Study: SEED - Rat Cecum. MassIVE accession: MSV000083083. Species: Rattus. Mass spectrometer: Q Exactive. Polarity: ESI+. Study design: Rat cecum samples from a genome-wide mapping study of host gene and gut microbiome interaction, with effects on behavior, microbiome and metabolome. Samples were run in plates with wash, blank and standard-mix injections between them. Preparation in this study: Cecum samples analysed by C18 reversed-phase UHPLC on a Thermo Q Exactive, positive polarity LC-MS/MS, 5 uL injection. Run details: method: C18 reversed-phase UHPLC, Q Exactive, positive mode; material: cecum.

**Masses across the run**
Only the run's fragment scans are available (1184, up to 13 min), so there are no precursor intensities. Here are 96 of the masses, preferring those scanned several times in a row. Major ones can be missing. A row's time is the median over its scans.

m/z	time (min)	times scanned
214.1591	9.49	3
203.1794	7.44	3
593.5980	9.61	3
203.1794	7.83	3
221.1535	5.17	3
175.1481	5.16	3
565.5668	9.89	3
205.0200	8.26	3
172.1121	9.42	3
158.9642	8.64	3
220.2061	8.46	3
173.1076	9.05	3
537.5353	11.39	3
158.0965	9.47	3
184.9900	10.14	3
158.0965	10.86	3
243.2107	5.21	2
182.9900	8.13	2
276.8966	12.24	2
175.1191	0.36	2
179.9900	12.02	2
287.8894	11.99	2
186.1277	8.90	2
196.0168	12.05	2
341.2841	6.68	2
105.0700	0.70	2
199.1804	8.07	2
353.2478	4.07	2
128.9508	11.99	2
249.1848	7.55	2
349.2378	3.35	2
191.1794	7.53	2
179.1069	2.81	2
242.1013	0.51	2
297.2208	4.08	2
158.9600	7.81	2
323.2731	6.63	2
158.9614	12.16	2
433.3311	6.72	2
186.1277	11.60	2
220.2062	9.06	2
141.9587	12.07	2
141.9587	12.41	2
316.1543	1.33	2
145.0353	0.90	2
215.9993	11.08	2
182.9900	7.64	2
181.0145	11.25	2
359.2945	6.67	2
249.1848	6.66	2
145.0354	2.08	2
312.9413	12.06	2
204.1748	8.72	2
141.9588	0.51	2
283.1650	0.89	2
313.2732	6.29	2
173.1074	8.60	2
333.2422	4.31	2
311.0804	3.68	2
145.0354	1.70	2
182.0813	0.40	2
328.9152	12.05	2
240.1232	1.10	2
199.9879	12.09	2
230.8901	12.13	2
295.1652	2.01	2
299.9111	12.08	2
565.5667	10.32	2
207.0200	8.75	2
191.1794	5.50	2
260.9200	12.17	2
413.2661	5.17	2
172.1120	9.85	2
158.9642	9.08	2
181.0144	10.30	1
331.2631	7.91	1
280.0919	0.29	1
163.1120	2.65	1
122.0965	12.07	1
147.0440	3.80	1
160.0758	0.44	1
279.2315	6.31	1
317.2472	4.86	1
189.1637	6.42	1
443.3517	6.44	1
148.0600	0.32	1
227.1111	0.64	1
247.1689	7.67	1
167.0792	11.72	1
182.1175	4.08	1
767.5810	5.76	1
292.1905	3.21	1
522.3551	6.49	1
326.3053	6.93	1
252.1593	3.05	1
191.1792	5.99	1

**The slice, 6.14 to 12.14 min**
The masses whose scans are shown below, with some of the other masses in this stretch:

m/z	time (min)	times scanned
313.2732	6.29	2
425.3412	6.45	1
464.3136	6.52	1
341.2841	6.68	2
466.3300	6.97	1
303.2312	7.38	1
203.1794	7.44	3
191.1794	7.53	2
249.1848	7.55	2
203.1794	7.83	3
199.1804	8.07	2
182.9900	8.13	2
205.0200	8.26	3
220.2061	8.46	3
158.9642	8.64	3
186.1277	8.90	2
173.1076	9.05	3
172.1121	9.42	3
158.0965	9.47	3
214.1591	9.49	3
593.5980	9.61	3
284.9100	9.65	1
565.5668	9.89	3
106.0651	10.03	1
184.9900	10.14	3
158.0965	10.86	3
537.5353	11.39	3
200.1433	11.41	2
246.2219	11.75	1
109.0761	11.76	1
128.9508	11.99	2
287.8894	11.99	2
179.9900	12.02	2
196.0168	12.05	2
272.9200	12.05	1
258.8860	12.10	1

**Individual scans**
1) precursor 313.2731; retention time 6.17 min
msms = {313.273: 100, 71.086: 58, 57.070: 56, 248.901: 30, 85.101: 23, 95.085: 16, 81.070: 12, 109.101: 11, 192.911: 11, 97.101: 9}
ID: Composition C19H37O3+; not identified further. Possibly formed in the source. Estimated probability 1.00.
Annotated peaks: 57.070: C4H9+; 71.086: C5H11+; 81.070: C6H9+; 85.101: C6H13+; 95.085: C7H11+; 97.101: C7H13+; 109.101: C8H13+; 313.273: C19H37O3+ (precursor)

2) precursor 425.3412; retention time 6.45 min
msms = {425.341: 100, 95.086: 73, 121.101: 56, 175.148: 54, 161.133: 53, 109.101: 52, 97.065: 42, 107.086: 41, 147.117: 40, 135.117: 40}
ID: Composition C29H45O2+; not identified further. Estimated probability 1.00.
Annotated peaks: 95.086: C7H11+; 97.065: C6H9O+; 107.086: C8H11+; 109.101: C8H13+; 121.101: C9H13+; 135.117: C10H15+; 147.117: C11H15+; 161.133: C12H17+; 175.148: C13H19+; 425.341: C29H45O2+ (precursor)

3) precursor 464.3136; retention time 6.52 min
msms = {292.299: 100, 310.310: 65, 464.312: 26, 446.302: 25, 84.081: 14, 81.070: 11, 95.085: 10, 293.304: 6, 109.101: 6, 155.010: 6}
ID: Likely formula C23H46NO6P ([M+H]+, ion C23H47NO6P+). Estimated probability 0.96.
Annotated peaks: 81.070: C6H9+; 84.081: C5H10N+; 95.085: C7H11+; 109.101: C8H13+; 155.010: C3H8O5P+; 292.299: C20H38N+; 310.310: C20H40NO+; 446.302: C23H45NO5P+ (loss of H2O); 464.312: C23H47NO6P+ (precursor)
Candidates for C23H46NO6P [M+H]+, with the chance of each: CCCCCC=CCC=CCCCCCCCCNCCOP(=O)(O)OCC(O)CO (in silico): 0.13; other: 0.87

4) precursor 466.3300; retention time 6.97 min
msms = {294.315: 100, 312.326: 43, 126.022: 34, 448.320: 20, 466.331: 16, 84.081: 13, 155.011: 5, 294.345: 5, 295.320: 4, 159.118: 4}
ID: Likely formula C23H48NO6P ([M+H]+, ion C23H49NO6P+). Estimated probability 0.97.
Annotated peaks: 84.081: C5H10N+; 155.011: C3H8O5P+; 294.315: C20H40N+; 312.326: C20H42NO+; 448.320: C23H47NO5P+ (loss of H2O); 466.331: C23H49NO6P+ (precursor)
Candidates for C23H48NO6P [M+H]+, with the chance of each: CCCCCCCCC=CCCCCCCCCNCCOP(=O)(O)OCC(O)CO (in silico): 0.15; other: 0.85

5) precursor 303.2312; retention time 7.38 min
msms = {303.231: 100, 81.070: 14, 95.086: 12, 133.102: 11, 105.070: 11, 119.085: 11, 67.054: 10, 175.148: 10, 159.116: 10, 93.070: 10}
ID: Composition C20H31O2+; not identified further. Estimated probability 1.00.
Annotated peaks: 67.054: C5H7+; 81.070: C6H9+; 93.070: C7H9+; 95.086: C7H11+; 105.070: C8H9+; 119.085: C9H11+; 133.102: C10H13+; 159.116: C12H15+; 175.148: C13H19+; 303.231: C20H31O2+ (precursor)

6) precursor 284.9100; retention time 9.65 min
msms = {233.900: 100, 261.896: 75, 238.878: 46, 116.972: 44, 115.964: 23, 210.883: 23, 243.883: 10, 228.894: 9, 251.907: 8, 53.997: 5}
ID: Reads as inorganic or metal-containing ion. Estimated probability 0.80.

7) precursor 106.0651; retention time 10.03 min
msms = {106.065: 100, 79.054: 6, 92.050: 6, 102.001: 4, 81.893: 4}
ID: Likely formula C7H7N ([M+H]+, ion C7H8N+). Estimated probability 0.90.
Annotated peaks: 79.054: C6H7+ (loss of HCN); 92.050: C6H6N+ (loss of CH2); 106.065: C7H8N+ (precursor)

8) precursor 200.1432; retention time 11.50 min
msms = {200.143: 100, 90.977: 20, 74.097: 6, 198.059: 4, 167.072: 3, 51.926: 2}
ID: Reads as inorganic or metal-containing ion. This scan alone may not settle the call. Estimated probability 0.78.

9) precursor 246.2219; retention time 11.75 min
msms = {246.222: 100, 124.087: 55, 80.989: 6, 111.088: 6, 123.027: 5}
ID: Ion formula probably C17H28N+. This scan alone may not settle the call.

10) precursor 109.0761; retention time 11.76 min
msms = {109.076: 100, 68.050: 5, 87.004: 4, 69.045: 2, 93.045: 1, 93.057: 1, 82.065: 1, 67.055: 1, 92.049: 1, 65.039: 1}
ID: Composition C6H9N2+; not identified further. Estimated probability 1.00.
Annotated peaks: 65.039: C5H5+ (loss of CH4N2); 67.055: C5H7+ (loss of CH2N2); 68.050: C4H6N+ (loss of C2H3N); 69.045: C3H5N2+ (loss of C3H4); 82.065: C5H8N+ (loss of HCN); 92.049: C6H6N+ (loss of NH3); 93.045: C5H5N2+ (loss of CH4); 93.057: C6H7N+•; 109.076: C6H9N2+ (precursor)

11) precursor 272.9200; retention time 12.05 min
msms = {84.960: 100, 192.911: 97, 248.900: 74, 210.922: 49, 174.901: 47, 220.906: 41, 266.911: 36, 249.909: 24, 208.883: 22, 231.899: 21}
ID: Reads as inorganic or metal-containing ion. Estimated probability 0.80.

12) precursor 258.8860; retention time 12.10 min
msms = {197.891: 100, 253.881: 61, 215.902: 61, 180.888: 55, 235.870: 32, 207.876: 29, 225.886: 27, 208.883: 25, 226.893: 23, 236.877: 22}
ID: Reads as inorganic or metal-containing ion. Estimated probability 0.80.

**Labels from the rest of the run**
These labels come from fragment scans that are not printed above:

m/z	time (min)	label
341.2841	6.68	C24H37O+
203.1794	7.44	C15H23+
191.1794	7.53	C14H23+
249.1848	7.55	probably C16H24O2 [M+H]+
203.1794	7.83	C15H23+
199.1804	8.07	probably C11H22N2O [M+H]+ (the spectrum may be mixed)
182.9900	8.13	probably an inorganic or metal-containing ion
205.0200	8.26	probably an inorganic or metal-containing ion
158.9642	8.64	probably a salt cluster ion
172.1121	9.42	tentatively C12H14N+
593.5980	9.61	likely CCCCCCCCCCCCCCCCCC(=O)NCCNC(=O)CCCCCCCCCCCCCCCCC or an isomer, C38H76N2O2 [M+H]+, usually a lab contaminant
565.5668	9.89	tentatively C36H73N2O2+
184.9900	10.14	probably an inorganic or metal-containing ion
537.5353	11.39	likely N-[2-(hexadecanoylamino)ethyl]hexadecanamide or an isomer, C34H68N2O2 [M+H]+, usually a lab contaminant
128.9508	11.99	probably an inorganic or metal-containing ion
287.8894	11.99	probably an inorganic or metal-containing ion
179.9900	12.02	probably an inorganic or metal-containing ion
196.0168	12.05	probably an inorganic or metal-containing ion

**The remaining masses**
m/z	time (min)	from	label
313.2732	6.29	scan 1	C19H37O3+
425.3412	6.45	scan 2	C29H45O2+
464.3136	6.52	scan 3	probably C23H46NO6P [M+H]+
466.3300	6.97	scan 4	probably C23H48NO6P [M+H]+
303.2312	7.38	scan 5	C20H31O2+
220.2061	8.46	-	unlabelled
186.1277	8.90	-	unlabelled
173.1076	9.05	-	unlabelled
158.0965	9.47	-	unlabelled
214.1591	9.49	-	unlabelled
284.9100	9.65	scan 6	probably an inorganic or metal-containing ion
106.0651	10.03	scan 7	probably C7H7N [M+H]+
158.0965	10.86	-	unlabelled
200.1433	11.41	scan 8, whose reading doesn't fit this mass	unlabelled
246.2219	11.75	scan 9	tentatively C17H28N+
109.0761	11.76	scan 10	C6H9N2+
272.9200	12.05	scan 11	probably an inorganic or metal-containing ion
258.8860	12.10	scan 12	probably an inorganic or metal-containing ion